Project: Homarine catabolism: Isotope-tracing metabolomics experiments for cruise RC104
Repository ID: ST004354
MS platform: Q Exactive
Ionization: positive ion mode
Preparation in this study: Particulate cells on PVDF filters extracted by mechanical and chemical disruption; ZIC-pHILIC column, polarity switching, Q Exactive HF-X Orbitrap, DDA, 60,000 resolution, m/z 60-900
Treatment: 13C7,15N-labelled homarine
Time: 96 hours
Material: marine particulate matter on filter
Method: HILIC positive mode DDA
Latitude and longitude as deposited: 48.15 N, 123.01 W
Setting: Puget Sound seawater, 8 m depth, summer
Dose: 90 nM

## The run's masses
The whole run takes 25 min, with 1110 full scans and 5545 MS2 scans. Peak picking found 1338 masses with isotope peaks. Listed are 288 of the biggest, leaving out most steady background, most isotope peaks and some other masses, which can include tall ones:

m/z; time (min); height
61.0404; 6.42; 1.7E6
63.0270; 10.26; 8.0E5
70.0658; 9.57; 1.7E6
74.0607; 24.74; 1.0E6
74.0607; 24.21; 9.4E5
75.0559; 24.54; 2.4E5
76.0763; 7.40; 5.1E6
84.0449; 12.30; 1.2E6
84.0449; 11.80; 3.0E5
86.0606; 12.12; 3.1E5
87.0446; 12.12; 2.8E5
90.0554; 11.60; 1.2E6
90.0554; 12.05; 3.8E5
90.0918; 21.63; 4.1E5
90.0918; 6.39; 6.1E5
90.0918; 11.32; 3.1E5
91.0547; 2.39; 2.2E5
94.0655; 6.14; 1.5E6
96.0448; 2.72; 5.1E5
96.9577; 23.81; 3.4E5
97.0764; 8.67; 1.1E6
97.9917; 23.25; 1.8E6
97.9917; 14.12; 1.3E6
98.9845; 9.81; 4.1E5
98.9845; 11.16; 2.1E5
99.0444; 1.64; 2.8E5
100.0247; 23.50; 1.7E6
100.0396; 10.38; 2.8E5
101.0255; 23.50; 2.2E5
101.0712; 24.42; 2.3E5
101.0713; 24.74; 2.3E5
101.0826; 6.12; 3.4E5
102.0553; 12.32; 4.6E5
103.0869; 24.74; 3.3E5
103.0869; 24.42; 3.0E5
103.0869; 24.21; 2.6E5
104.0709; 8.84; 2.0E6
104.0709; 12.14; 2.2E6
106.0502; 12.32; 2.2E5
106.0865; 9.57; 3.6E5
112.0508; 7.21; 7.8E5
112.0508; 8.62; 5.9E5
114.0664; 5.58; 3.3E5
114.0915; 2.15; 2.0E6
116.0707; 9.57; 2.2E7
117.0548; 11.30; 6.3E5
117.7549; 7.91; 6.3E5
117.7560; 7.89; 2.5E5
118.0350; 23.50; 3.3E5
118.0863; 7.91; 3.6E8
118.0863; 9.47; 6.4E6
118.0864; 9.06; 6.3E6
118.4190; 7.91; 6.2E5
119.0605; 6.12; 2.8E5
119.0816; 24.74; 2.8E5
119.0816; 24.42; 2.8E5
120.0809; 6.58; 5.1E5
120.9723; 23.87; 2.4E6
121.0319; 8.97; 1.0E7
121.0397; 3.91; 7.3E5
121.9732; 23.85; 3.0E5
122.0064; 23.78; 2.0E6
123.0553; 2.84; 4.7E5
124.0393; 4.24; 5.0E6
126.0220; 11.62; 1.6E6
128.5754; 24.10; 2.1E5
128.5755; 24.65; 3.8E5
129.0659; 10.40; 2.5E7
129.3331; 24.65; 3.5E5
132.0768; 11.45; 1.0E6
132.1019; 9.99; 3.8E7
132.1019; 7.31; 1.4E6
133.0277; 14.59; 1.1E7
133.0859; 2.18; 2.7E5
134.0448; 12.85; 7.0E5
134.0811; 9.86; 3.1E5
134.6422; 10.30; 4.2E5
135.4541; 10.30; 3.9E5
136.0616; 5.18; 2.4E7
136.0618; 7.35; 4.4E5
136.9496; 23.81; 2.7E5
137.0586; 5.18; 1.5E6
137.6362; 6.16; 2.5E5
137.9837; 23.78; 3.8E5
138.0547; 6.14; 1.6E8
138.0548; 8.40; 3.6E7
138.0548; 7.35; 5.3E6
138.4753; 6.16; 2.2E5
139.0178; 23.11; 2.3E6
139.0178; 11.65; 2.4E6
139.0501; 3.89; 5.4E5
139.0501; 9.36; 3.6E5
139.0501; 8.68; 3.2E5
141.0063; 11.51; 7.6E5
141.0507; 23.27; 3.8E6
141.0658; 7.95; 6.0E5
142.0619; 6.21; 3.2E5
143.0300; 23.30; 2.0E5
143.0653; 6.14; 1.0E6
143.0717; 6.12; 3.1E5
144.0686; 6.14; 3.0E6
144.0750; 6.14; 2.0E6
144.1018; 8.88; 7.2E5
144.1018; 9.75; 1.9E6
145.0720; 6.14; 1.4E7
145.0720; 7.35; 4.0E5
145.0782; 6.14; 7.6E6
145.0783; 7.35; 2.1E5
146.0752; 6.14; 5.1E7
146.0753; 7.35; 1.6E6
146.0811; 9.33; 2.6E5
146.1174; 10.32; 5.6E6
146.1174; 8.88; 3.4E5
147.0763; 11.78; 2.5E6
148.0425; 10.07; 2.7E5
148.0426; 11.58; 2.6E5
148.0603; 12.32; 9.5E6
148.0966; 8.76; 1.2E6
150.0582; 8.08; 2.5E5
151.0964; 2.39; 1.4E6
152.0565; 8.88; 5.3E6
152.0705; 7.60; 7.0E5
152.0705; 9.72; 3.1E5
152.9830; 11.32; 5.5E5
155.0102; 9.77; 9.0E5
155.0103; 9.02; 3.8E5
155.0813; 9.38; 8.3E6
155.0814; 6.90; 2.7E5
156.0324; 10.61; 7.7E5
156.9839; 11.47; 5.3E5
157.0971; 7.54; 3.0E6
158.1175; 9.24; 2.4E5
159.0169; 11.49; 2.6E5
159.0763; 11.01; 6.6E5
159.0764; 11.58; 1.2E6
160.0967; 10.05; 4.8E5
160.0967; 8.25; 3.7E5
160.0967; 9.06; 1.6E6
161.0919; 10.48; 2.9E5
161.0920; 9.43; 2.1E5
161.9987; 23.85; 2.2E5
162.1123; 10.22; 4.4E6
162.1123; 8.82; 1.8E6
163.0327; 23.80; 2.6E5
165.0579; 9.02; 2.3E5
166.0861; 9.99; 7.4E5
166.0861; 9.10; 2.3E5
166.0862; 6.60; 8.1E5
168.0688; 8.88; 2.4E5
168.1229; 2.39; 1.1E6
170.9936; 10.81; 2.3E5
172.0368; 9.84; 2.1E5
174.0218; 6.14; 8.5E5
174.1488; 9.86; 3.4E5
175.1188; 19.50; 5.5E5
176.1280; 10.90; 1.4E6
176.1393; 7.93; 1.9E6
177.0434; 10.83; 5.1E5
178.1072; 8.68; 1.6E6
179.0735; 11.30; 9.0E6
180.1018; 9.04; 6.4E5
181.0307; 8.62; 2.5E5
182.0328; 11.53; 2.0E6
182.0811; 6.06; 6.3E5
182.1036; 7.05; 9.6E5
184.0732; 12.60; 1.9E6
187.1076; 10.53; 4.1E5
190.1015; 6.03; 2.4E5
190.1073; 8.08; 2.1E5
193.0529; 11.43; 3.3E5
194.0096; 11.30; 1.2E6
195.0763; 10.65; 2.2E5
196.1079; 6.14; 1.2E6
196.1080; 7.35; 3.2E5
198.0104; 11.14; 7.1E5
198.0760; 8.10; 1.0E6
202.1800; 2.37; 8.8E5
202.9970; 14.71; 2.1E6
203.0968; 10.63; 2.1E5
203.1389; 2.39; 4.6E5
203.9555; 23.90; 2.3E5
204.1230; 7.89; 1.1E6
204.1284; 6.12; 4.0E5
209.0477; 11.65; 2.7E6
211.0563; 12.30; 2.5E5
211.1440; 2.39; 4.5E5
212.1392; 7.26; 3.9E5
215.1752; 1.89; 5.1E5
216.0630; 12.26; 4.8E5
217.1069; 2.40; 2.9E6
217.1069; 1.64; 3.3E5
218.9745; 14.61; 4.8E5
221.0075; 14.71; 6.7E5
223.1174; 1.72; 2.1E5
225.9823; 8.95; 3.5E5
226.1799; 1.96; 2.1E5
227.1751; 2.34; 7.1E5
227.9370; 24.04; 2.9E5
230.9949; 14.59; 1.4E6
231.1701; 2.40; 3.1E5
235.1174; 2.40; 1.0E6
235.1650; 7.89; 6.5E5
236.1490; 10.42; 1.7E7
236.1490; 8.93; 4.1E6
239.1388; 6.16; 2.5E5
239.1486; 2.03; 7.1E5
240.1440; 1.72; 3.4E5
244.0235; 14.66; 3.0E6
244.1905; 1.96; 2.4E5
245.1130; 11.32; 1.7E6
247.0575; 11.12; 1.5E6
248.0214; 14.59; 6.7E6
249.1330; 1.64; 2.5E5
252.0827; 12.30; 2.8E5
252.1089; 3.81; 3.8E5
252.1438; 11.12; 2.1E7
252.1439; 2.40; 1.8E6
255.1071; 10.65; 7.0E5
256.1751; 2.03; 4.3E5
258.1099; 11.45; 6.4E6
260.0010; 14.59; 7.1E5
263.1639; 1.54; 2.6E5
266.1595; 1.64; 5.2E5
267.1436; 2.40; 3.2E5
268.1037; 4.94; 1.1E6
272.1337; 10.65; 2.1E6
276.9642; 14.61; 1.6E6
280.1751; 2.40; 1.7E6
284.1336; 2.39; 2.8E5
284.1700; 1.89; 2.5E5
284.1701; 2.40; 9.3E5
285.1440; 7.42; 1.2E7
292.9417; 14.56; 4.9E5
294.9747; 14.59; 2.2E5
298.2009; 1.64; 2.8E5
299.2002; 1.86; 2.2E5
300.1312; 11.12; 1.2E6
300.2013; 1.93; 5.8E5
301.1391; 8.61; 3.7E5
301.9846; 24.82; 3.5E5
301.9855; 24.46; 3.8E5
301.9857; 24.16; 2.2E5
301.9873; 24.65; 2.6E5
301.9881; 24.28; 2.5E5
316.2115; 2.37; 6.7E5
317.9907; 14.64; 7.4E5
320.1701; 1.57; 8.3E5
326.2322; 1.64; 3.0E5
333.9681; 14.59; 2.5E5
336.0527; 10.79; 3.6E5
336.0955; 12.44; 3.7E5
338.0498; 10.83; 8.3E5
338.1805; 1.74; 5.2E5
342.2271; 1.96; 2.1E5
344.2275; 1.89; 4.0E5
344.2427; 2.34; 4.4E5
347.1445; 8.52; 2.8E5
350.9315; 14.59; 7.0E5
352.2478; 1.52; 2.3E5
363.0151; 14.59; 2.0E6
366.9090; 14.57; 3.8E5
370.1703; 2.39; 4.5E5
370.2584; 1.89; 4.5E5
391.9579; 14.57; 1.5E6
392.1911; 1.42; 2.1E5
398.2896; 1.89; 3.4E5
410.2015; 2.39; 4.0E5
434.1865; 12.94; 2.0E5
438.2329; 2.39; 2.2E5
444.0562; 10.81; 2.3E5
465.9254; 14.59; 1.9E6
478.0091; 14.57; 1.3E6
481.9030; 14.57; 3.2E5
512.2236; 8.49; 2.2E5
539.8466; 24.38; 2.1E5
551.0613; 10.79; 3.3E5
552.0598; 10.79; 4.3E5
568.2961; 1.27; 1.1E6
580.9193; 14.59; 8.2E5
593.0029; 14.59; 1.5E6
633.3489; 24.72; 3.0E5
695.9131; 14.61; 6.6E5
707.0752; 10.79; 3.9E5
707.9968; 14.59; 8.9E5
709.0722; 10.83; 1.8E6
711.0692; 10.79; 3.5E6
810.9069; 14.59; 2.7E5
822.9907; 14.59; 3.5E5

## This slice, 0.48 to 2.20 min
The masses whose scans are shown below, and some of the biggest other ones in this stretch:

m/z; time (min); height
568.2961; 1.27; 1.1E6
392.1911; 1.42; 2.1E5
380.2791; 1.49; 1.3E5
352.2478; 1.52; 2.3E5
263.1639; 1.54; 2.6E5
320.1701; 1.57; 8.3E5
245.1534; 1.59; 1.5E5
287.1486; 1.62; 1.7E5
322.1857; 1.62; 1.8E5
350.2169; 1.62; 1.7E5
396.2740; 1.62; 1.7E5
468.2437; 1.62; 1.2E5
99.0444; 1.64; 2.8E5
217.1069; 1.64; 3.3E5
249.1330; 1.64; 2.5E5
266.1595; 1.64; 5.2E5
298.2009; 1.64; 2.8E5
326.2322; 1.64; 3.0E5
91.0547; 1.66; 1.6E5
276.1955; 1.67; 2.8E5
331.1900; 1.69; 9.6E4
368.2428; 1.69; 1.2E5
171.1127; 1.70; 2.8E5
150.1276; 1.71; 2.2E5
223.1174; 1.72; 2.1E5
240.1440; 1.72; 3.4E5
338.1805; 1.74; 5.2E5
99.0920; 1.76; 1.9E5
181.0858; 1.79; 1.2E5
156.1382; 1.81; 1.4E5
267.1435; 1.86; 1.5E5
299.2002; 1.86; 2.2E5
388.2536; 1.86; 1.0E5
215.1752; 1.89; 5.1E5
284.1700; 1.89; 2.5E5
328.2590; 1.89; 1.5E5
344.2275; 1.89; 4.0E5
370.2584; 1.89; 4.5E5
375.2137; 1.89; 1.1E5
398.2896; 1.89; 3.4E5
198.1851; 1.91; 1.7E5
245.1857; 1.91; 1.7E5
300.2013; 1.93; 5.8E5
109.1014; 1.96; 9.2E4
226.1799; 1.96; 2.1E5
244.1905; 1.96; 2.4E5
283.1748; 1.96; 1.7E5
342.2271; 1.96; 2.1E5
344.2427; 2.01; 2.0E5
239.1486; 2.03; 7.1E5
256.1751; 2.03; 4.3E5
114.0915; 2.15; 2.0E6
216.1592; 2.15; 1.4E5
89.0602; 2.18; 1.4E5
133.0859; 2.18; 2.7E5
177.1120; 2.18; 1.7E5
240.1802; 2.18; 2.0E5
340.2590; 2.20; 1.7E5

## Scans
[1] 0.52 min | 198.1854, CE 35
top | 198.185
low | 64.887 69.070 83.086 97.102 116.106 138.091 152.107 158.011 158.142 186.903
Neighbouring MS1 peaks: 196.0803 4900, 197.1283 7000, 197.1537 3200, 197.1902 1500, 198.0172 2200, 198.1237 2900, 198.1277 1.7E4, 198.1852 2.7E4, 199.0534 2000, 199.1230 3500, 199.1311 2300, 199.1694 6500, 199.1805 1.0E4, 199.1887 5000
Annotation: Tentative composition C12H24NO+.

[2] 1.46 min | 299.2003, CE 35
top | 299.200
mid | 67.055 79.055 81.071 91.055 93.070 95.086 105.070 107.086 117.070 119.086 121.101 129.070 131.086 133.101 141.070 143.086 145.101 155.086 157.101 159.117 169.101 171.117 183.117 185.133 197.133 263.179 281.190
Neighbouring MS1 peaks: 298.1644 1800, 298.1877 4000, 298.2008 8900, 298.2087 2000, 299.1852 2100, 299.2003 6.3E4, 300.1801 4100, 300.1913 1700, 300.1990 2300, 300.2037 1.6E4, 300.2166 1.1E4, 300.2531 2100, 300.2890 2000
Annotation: Composition C20H27O2+; not identified further. (p = 1.00).
Fragment ions:
- 299.200 precursor
- 281.190 C20H25O+ (loss of H2O)
- 263.179 C20H23+ (loss of 2 H2O)
- 197.133 C15H17+
- 185.133 C14H17+
- 183.117 C14H15+
- 171.117 C13H15+
- 169.101 C13H13+
- 159.117 C12H15+
- 157.101 C12H13+
- 155.086 C12H11+
- 145.101 C11H13+
- 143.086 C11H11+
- 141.070 C11H9+
- 133.101 C10H13+
- 131.086 C10H11+
- 129.070 C10H9+
- 121.101 C9H13+
- 119.086 C9H11+
- 117.070 C9H9+
- 107.086 C8H11+
- 105.070 C8H9+
- 95.086 C7H11+
- 93.070 C7H9+
- 91.055 C7H7+
- 81.071 C6H9+
- 79.055 C6H7+
- 67.055 C5H7+

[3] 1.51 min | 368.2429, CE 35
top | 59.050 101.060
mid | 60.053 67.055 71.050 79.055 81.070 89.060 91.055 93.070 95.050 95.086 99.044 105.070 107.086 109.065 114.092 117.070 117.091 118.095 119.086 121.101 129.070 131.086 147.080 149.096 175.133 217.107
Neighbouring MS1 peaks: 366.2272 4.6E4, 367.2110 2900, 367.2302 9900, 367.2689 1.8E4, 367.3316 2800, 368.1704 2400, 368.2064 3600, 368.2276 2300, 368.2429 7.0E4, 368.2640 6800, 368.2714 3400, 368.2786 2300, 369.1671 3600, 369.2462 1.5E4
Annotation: Likely formula C20H30O5 ([M+NH4]+, ion C20H34NO5+). (p = 0.91).
Fragment ions:
- 217.107 C10H17O5+
- 175.133 C9H19O3+
- 149.096 C10H13O+
- 147.080 C10H11O+
- 131.086 C10H11+
- 129.070 C10H9+
- 121.101 C9H13+
- 119.086 C9H11+
- 117.091 C6H13O2+
- 117.070 C9H9+
- 109.065 C7H9O+
- 107.086 C8H11+
- 105.070 C8H9+
- 101.060 C5H9O2+
- 99.044 C5H7O2+
- 95.086 C7H11+
- 95.050 C6H7O+
- 93.070 C7H9+
- 91.055 C7H7+
- 81.070 C6H9+
- 79.055 C6H7+
- 71.050 C4H7O+
- 67.055 C5H7+
- 59.050 C3H7O+

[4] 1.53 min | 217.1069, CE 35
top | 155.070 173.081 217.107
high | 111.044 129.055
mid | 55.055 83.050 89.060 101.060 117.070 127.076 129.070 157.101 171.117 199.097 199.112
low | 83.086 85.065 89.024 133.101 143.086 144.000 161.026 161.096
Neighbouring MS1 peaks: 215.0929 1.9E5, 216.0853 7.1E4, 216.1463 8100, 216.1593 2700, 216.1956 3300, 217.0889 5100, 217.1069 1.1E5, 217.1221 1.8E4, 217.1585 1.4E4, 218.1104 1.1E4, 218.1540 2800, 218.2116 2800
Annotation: Composition C10H17O5+; not identified further. (p = 0.99).
Fragment ions:
- 217.107 precursor
- 199.097 C10H15O4+ (loss of H2O)
- 173.081 C8H13O4+ (loss of C2H4O)
- 155.070 C8H11O3+ (loss of C2H6O2)
- 129.055 C6H9O3+ (loss of C4H8O2)
- 127.076 C7H11O2+ (loss of C3H6O3)
- 117.070 C9H9+
- 111.044 C6H7O2+
- 101.060 C5H9O2+
- 89.060 C4H9O2+
- 85.065 C5H9O+
- 83.050 C5H7O+
- 55.055 C4H7+

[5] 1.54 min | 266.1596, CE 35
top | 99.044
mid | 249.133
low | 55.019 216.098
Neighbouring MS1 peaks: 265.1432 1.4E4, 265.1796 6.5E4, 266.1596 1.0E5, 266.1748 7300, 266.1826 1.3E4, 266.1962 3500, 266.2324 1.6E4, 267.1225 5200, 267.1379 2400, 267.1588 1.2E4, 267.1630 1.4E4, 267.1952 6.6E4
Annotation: Composition C11H24NO6+; not identified further. (p = 0.99).
Fragment ions:
- 249.133 C11H21O6+ (loss of NH3)
- 99.044 C5H7O2+
- 55.019 C3H3O+

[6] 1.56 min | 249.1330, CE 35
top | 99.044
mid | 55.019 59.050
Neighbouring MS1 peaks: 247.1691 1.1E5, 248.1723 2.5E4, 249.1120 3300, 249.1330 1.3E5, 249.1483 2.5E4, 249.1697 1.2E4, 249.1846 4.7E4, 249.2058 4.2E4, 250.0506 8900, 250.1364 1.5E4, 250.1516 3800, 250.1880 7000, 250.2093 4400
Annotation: Likely formula C11H20O6 ([M+H]+, ion C11H21O6+). (p = 0.97).
Structure candidates for C11H20O6 [M+H]+, most likely first:
- 49% 2-[2-[2-(2-hydroxyethoxy)ethoxy]ethoxy]ethyl prop-2-enoate, C=CC(=O)OCCOCCOCCOCCO
- 7% C=CC(=O)OCCOC(C)C(CO)(CO)CO
- 44% not listed
Fragment ions:
- 99.044 C5H7O2+
- 59.050 C3H7O+
- 55.019 C3H3O+

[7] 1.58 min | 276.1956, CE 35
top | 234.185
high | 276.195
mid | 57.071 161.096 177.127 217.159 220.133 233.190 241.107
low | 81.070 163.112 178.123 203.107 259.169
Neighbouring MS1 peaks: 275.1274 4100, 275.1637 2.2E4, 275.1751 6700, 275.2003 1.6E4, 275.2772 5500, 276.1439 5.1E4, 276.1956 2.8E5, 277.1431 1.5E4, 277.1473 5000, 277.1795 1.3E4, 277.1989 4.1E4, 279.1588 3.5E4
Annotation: Composition C17H26NO2+; not identified further. (p = 0.93).
Structure candidates for C17H25NO2 [M+H]+, most likely first:
- 10% CC(C)(C)c1cc(C2CC(=O)N2)cc(C(C)(C)C)c1O (in silico)
- 3% 3-(3,5-ditert-butyl-2-hydroxyphenyl)prop-2-enamide, CC(C)(C)c1cc(C=CC(N)=O)c(O)c(C(C)(C)C)c1
- 87% not listed
Fragment ions:
- 276.195 precursor
- 259.169 C17H23O2+ (loss of NH3)
- 234.185 C15H24NO+ (loss of C2H2O)
- 233.190 C16H25O+ (loss of HNCO)
- 220.133 C13H18NO2+ (loss of C4H8)
- 217.159 C15H21O+ (loss of C2H5NO)
- 203.107 C13H15O2+ (loss of C4H11N)
- 177.127 C12H17O+ (loss of C5H9NO)
- 161.096 C11H13O+
- 81.070 C6H9+
- 57.071 C4H9+

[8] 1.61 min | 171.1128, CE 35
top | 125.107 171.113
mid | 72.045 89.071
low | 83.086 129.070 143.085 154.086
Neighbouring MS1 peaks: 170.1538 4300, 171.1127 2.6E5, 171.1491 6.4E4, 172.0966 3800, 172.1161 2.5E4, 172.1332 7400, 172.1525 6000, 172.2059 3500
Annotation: Likely formula C8H14N2O2 ([M+H]+, ion C8H15N2O2+). (p = 0.84).
Fragment ions:
- 171.113 precursor
- 125.107 C7H13N2+ (loss of CH2O2)
- 89.071 C3H9N2O+ (loss of C5H6O)
- 72.045 C3H6NO+ (loss of C5H9NO)

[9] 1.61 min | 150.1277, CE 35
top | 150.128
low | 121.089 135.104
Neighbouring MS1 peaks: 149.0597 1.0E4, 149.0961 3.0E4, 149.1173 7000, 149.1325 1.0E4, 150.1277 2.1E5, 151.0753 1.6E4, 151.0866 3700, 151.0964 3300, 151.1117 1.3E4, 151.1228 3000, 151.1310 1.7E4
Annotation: Composition C10H16N+; not identified further. (p = 1.00).
Fragment ions:
- 150.128 precursor
- 135.104 C9H13N+•
- 121.089 C8H11N+•

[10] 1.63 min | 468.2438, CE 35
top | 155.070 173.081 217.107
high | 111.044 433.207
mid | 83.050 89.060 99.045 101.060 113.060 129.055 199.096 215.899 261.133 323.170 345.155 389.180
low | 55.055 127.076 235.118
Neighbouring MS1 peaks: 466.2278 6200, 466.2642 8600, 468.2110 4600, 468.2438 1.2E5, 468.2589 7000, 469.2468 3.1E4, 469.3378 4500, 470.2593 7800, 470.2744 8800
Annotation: Likely formula C20H34O11 ([M+NH4]+, ion C20H38NO11+). (p = 0.95).
Structure candidates for C20H34O11 [M+NH4]+, most likely first:
- 7% O=C(O)CCCCC(=O)OCCOCCOCCOCCOC(=O)CCCCC(=O)O
- 5% O=C(CCCCC(=O)OCCOCCOC(=O)CCCCC(=O)OCCO)OCCO (in silico)
- 88% not listed
Fragment ions:
- 433.207 C20H33O10+ (loss of H2O + NH3)
- 323.170 C14H27O8+
- 261.133 C12H21O6+
- 217.107 C10H17O5+
- 199.096 C10H15O4+
- 173.081 C8H13O4+
- 155.070 C8H11O3+
- 129.055 C6H9O3+
- 113.060 C6H9O2+
- 111.044 C6H7O2+
- 101.060 C5H9O2+
- 99.045 C5H7O2+
- 89.060 C4H9O2+
- 83.050 C5H7O+
- 55.055 C4H7+

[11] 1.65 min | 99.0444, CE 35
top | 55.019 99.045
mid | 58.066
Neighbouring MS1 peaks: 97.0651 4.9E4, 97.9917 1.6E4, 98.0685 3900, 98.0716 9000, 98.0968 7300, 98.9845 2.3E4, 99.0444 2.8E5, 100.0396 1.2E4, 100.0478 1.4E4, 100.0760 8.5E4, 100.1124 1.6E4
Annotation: Comes out with scan 5, which has this ion among its fragments, so it may be a piece broken off in the ion source. Without that clue: Composition C5H7O2+; not identified further. May be an in-source fragment. (p = 0.96).
Fragment ions:
- 99.045 precursor
- 55.019 C3H3O+ (loss of C2H4O)

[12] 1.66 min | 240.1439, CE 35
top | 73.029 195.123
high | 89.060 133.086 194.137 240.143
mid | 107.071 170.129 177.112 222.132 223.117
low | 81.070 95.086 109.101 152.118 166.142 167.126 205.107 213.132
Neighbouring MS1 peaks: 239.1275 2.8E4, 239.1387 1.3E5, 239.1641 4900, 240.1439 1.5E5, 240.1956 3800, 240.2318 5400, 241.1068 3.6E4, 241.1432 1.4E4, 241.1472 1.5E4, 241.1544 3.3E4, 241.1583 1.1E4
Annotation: Likely 2-[2-[2-(2-hydroxyethoxy)ethoxy]ethoxy]ethyl formate, O=COCCOCCOCCOCCO (C9H18O6, [M+NH4]+). (p = 0.74).
Structure candidates for C9H18O6 [M+NH4]+, most likely first:
- 74% 2-[2-[2-(2-hydroxyethoxy)ethoxy]ethoxy]ethyl formate, O=COCCOCCOCCOCCO
- 26% not listed
Fragment ions:
- 240.143 precursor
- 223.117 C9H19O6+ (loss of NH3)
- 205.107 C9H17O5+ (loss of H2O + NH3)
- 195.123 C8H19O5+ (loss of CH3NO)
- 177.112 C8H17O4+ (piece *CCOCCOCCOCCO)
- 133.086 C6H13O3+ (piece *CCOCCOCCO)
- 107.071 C4H11O3+
- 89.060 C4H9O2+ (piece *CCOCCO)
- 81.070 C6H9+
- 73.029 C3H5O2+

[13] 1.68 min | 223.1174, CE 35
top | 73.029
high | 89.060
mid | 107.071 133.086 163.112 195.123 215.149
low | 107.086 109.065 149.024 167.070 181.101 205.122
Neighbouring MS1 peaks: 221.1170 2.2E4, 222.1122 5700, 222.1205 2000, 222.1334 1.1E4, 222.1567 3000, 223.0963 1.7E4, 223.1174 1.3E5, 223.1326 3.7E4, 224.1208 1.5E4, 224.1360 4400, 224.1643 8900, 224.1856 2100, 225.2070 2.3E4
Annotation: Comes out with scan 12, and together they fit one molecule, C9H18O6, as [M+NH4]+ there and [M+H]+ here. The ion is then C9H19O6+.
Fragment ions:
- 195.123 C8H19O5+ (loss of CO)
- 133.086 C6H13O3+ (loss of C3H6O3)
- 107.071 C4H11O3+
- 89.060 C4H9O2+
- 73.029 C3H5O2+

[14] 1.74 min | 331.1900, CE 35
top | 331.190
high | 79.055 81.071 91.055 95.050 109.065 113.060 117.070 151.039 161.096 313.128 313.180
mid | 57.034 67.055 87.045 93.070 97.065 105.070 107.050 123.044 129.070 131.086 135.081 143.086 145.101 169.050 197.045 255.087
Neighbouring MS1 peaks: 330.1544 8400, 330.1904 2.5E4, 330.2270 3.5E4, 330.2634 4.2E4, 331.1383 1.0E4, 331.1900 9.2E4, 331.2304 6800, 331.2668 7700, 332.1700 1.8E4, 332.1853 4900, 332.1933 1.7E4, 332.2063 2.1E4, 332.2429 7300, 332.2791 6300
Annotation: Composition C20H27O4+; not identified further. (p = 0.99).
Fragment ions:
- 331.190 precursor
- 169.050 C8H9O4+
- 161.096 C11H13O+
- 151.039 C8H7O3+
- 145.101 C11H13+
- 143.086 C11H11+
- 135.081 C9H11O+
- 131.086 C10H11+
- 129.070 C10H9+
- 123.044 C7H7O2+
- 117.070 C9H9+
- 113.060 C6H9O2+
- 109.065 C7H9O+
- 107.050 C7H7O+
- 105.070 C8H9+
- 97.065 C6H9O+
- 95.050 C6H7O+
- 93.070 C7H9+
- 91.055 C7H7+
- 87.045 C4H7O2+
- 81.071 C6H9+
- 79.055 C6H7+
- 67.055 C5H7+
- 57.034 C3H5O+

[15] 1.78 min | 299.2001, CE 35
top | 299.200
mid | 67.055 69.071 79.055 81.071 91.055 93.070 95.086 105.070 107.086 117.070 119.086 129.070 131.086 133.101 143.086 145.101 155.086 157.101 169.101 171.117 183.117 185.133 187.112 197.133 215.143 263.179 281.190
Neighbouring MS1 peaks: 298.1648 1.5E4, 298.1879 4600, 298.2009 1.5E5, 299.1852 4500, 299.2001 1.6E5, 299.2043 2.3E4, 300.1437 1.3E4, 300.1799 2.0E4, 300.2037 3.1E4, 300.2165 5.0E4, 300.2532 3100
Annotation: Composition C20H27O2+; not identified further. (p = 1.00).
Fragment ions:
- 299.200 precursor
- 281.190 C20H25O+ (loss of H2O)
- 215.143 C15H19O+ (loss of C5H8O)
- 197.133 C15H17+
- 187.112 C13H15O+
- 185.133 C14H17+
- 183.117 C14H15+
- 171.117 C13H15+
- 169.101 C13H13+
- 157.101 C12H13+
- 155.086 C12H11+
- 145.101 C11H13+
- 143.086 C11H11+
- 133.101 C10H13+
- 131.086 C10H11+
- 129.070 C10H9+
- 119.086 C9H11+
- 117.070 C9H9+
- 107.086 C8H11+
- 105.070 C8H9+
- 95.086 C7H11+
- 93.070 C7H9+
- 91.055 C7H7+
- 81.071 C6H9+
- 79.055 C6H7+
- 69.071 C5H9+
- 67.055 C5H7+

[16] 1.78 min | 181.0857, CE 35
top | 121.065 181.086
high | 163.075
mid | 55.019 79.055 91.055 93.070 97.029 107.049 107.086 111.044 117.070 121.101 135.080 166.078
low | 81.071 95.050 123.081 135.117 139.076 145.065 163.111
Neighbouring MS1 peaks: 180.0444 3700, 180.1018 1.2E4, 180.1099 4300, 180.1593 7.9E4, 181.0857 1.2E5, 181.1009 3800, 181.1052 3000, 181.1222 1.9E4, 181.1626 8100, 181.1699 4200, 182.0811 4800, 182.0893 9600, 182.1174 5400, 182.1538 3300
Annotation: Composition C10H13O3+; not identified further. (p = 1.00).
Fragment ions:
- 181.086 precursor
- 163.075 C10H11O2+ (loss of H2O)
- 139.076 C8H11O2+ (loss of C2H2O)
- 135.080 C9H11O+ (loss of CH2O2)
- 123.081 C8H11O+ (loss of C2H2O2)
- 121.065 C8H9O+ (loss of C2H4O2)
- 117.070 C9H9+ (loss of CH2O2 + H2O)
- 111.044 C6H7O2+ (loss of C4H6O)
- 107.086 C8H11+ (loss of C2H2O3)
- 107.049 C7H7O+ (loss of C3H6O2)
- 97.029 C5H5O2+ (loss of C5H8O)
- 93.070 C7H9+ (loss of C3H4O3)
- 91.055 C7H7+ (loss of C3H6O3)
- 81.071 C6H9+
- 79.055 C6H7+
- 55.019 C3H3O+

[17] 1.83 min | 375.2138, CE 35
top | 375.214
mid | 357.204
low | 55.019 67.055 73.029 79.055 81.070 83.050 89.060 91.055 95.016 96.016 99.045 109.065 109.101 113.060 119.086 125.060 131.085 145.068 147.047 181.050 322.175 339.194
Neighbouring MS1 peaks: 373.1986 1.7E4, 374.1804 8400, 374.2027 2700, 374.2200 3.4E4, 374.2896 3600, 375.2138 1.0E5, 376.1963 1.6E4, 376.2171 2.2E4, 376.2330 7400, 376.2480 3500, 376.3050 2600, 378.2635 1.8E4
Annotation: Likely formula C20H32O5 ([M+Na]+, ion C20H32NaO5+). (p = 0.99).
Fragment ions:
- 375.214 precursor
- 357.204 C20H30NaO4+ (loss of H2O)
- 181.050 C9H9O4+
- 131.085 C10H11+
- 125.060 C7H9O2+
- 119.086 C9H11+
- 113.060 C6H9O2+
- 109.101 C8H13+
- 109.065 C7H9O+
- 99.045 C5H7O2+
- 91.055 C7H7+
- 83.050 C5H7O+
- 81.070 C6H9+
- 79.055 C6H7+
- 73.029 C3H5O2+
- 67.055 C5H7+
- 55.019 C3H3O+

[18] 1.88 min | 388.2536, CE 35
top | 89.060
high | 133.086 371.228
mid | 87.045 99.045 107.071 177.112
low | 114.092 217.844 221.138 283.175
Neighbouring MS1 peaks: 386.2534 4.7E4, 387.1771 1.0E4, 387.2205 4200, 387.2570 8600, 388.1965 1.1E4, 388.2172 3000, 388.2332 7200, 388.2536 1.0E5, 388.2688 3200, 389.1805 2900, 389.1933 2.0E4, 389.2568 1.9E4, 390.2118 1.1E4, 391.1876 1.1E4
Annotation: Best structure, with high confidence: Octaethylene glycol, OCCOCCOCCOCCOCCOCCOCCOCCO (C16H34O9, [M+NH4]+). (p = 0.90). Likely class: Organooxygen compounds.
Structure candidates for C16H34O9 [M+NH4]+, most likely first:
- 90% Octaethylene glycol, OCCOCCOCCOCCOCCOCCOCCOCCO
- 10% not listed
Fragment ions:
- 371.228 C16H35O9+ (loss of NH3)
- 283.175 C12H27O7+ (piece *OCCOCCOCCOCCOCCOCCO)
- 177.112 C8H17O4+ (piece *CCOCCOCCOCCO)
- 133.086 C6H13O3+ (piece *CCOCCOCCO)
- 107.071 C4H11O3+ (piece *OCCOCCO)
- 99.045 C5H7O2+
- 89.060 C4H9O2+ (piece *CCOCCO)
- 87.045 C4H7O2+

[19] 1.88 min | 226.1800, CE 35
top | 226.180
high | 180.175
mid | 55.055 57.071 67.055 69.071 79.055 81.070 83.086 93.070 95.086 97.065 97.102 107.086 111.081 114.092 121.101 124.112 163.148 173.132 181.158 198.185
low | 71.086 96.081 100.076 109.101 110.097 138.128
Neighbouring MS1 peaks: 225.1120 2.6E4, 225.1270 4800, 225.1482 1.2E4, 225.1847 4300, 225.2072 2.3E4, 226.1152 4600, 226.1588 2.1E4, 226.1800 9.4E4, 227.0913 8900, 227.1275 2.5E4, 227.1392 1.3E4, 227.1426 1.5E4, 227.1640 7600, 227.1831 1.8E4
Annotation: Composition C13H24NO2+; not identified further. (p = 1.00).
Fragment ions:
- 226.180 precursor
- 198.185 C12H24NO+ (loss of CO)
- 181.158 C12H21O+ (loss of CH3NO)
- 180.175 C12H22N+ (loss of CH2O2)
- 173.132 C13H17+ (loss of 2 H2O + NH3)
- 163.148 C12H19+ (loss of CH5NO2)
- 138.128 C9H16N+ (loss of C4H8O2)
- 124.112 C8H14N+
- 121.101 C9H13+
- 114.092 C6H12NO+
- 111.081 C7H11O+
- 110.097 C7H12N+
- 109.101 C8H13+
- 107.086 C8H11+
- 100.076 C5H10NO+
- 97.102 C7H13+
- 97.065 C6H9O+
- 96.081 C6H10N+
- 95.086 C7H11+
- 93.070 C7H9+
- 83.086 C6H11+
- 81.070 C6H9+
- 79.055 C6H7+
- 71.086 C5H11+
- 69.071 C5H9+
- 67.055 C5H7+
- 57.071 C4H9+
- 55.055 C4H7+

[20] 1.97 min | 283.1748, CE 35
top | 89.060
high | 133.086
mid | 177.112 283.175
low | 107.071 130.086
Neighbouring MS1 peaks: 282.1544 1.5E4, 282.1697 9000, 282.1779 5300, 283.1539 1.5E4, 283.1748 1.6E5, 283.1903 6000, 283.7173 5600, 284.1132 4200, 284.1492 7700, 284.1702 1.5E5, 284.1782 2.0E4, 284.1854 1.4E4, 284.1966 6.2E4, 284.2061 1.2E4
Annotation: Putatively Hexaethylene glycol (C12H26O7, [M+H]+): OCCOCCOCCOCCOCCOCCO.
Fragment ions:
- 283.175 precursor
- 177.112 C8H17O4+ (piece *CCOCCOCCOCCO)
- 133.086 C6H13O3+ (piece *CCOCCOCCO)
- 89.060 C4H9O2+ (piece *CCOCCO)

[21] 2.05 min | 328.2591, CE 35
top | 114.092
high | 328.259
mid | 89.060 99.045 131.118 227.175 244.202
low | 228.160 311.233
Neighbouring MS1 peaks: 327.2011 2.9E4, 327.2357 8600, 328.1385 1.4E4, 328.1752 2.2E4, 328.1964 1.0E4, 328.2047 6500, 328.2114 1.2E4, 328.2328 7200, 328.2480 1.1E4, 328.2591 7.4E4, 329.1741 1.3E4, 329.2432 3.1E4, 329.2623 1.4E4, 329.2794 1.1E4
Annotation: Likely formula C17H33N3O3 ([M+H]+, ion C17H34N3O3+). (p = 0.92).
Structure candidates for C17H33N3O3 [M+H]+, most likely first:
- 15% CCCCC(=O)NCCCCCC(=O)NCCCCCC(N)=O (in silico)
- 85% not listed
Fragment ions:
- 328.259 precursor
- 244.202 C12H26N3O2+ (loss of C5H8O)
- 227.175 C12H23N2O2+
- 131.118 C6H15N2O+
- 114.092 C6H12NO+
- 99.045 C5H7O2+

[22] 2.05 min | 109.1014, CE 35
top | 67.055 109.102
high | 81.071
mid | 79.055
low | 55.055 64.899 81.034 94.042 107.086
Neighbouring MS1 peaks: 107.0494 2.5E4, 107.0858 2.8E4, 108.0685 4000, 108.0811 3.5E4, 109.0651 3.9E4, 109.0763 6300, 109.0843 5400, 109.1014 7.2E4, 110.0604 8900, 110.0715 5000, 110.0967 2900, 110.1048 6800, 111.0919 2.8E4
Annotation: This mass peaks at the same time as that of scan 17, which has this ion among its fragments, so it may be a piece formed before the scan. Without that clue: Composition C8H13+; not identified further. (p = 1.00).
Fragment ions:
- 109.102 precursor
- 81.071 C6H9+ (loss of C2H4)
- 79.055 C6H7+ (loss of C2H6)
- 67.055 C5H7+ (loss of C3H6)

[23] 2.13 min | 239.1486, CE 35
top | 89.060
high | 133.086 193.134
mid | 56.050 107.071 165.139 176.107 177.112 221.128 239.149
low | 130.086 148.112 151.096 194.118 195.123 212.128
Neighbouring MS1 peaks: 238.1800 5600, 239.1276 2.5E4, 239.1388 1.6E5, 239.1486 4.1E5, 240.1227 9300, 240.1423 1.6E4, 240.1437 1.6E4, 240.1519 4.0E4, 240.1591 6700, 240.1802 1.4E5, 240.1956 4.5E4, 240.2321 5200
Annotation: [M+H]+ of C10H22O6; best candidate, uncertain: pentaethylene glycol, OCCOCCOCCOCCOCCO. (p = 0.56).
Structure candidates for C10H22O6 [M+H]+, most likely first:
- 56% pentaethylene glycol, OCCOCCOCCOCCOCCO
- 44% not listed
Fragment ions:
- 239.149 precursor
- 177.112 C8H17O4+ (loss of C2H6O2)
- 151.096 C6H15O4+ (loss of C4H8O2)
- 133.086 C6H13O3+
- 107.071 C4H11O3+
- 89.060 C4H9O2+

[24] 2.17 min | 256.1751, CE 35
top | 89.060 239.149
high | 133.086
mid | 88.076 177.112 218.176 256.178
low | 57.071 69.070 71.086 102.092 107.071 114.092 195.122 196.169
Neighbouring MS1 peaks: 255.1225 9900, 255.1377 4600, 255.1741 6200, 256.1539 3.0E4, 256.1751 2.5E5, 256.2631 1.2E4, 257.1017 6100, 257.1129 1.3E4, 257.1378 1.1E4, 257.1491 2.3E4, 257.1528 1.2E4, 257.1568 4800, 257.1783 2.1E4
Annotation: Appears at about the same time as scan 23, and together they fit one molecule, C10H22O6, as [M+H]+ there and [M+NH4]+ here. Likely pentaethylene glycol, OCCOCCOCCOCCOCCO (C10H22O6, [M+NH4]+). (p = 0.89).
Structure candidates for C10H22O6 [M+NH4]+, most likely first:
- 89% pentaethylene glycol, OCCOCCOCCOCCOCCO
- 11% not listed
Fragment ions:
- 256.178 precursor
- 239.149 C10H23O6+ (loss of NH3)
- 177.112 C8H17O4+ (piece *CCOCCOCCOCCO)
- 133.086 C6H13O3+ (piece *CCOCCOCCO)
- 107.071 C4H11O3+ (piece *OCCOCCO)
- 89.060 C4H9O2+ (piece *CCOCCO)
- 71.086 C5H11+

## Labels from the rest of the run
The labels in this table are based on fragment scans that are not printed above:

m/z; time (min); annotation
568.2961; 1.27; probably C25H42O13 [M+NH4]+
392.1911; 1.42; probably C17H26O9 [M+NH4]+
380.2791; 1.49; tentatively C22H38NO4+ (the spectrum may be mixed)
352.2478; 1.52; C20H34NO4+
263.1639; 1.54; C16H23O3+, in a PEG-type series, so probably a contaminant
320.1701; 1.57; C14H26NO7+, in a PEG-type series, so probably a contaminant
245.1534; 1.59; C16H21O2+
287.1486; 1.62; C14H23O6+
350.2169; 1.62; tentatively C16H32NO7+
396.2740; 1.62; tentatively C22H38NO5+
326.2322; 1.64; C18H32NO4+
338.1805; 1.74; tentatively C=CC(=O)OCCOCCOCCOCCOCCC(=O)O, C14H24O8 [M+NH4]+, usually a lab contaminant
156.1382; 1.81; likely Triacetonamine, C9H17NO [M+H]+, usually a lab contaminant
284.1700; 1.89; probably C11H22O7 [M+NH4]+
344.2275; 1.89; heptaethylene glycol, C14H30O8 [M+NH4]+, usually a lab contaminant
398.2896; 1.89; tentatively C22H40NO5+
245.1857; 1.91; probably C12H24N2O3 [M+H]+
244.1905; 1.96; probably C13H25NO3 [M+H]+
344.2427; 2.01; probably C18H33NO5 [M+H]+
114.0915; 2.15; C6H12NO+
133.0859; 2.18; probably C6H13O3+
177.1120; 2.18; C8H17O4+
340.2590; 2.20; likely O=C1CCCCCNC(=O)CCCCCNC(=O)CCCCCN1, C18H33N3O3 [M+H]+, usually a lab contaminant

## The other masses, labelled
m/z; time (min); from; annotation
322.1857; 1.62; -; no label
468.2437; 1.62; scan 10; probably C20H34O11 [M+NH4]+
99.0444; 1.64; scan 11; probably C5H7O2+
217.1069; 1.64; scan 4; C10H17O5+
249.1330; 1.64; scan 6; probably C11H20O6 [M+H]+
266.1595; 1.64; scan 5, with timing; probably [M+NH4]+ of the molecule that gives 249.1330 (C11H20O6)
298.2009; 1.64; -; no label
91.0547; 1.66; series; likely an ethoxylated polymer, in a series with steps of C2H4O
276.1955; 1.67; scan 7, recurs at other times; C17H26NO2+ (perhaps background, or a peak's tail)
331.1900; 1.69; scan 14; C20H27O4+
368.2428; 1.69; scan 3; probably C20H30O5 [M+NH4]+
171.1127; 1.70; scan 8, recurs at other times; probably C8H14N2O2 [M+H]+ (perhaps background, or a peak's tail)
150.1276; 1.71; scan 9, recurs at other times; C10H16N+ (perhaps background, or a peak's tail)
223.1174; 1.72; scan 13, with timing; probably [M+H]+ of the molecule that gives 240.1440 (C9H18O6), usually a lab contaminant
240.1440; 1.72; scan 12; likely 2-[2-[2-(2-hydroxyethoxy)ethoxy]ethoxy]ethyl formate, C9H18O6 [M+NH4]+, usually a lab contaminant
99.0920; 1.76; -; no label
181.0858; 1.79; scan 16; C10H13O3+
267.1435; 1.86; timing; probably [M+H]+ of the molecule that gives 284.1700 (C11H22O7)
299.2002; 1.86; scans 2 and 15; C20H27O2+
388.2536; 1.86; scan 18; Octaethylene glycol, C16H34O9 [M+NH4]+, usually a lab contaminant
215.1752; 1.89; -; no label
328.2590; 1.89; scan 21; probably C17H33N3O3 [M+H]+
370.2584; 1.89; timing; probably [M+NH4]+ of the molecule that gives 375.2137 (C20H32O5)
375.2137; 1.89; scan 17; probably C20H32O5 [M+Na]+
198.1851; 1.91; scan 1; tentatively C12H24NO+
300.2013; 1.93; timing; probably [M+NH4]+ of the molecule that gives 283.1748 (putatively Hexaethylene glycol), usually a lab contaminant
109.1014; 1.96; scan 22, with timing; C8H13+, probably an in-source fragment of the molecule that gives 375.2137 (C20H32O5)
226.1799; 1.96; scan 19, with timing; probably [M+H-H2O]+ of the molecule that gives 244.1905 (C13H25NO3)
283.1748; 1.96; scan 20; putatively Hexaethylene glycol, C12H26O7 [M+H]+, usually a lab contaminant
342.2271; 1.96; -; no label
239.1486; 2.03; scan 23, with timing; probably [M+H]+ of the molecule that gives 256.1751 (likely pentaethylene glycol), usually a lab contaminant
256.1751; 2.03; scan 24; likely pentaethylene glycol, C10H22O6 [M+NH4]+, usually a lab contaminant
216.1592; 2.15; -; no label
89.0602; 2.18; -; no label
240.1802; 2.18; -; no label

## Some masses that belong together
- At 1.64 min, 2 masses probably come from one molecule, C11H20O6: 249.1330 [M+H]+ and 266.1595 [M+NH4]+.
- At 1.72 min, 2 masses probably come from one molecule, likely 2-[2-[2-(2-hydroxyethoxy)ethoxy]ethoxy]ethyl formate (C9H18O6), usually a lab contaminant: 240.1440 [M+NH4]+ and 223.1174 [M+H]+.
- At 1.89 min, 3 masses probably come from one molecule, C20H32O5: 375.2137 [M+Na]+, 370.2584 [M+NH4]+ and 109.1014 fragment.
- At 1.89 min, 2 masses probably come from one molecule, C11H22O7: 284.1700 [M+NH4]+ and 267.1435 [M+H]+.
- At 1.96 min, 2 masses probably come from one molecule, putatively Hexaethylene glycol (C12H26O7), usually a lab contaminant: 283.1748 [M+H]+ and 300.2013 [M+NH4]+.
- At 1.96 min, 2 masses probably come from one molecule, C13H25NO3: 244.1905 [M+H]+ and 226.1799 [M+H-H2O]+.
- At 2.03 min, 2 masses probably come from one molecule, likely pentaethylene glycol (C10H22O6), usually a lab contaminant: 256.1751 [M+NH4]+ and 239.1486 [M+H]+.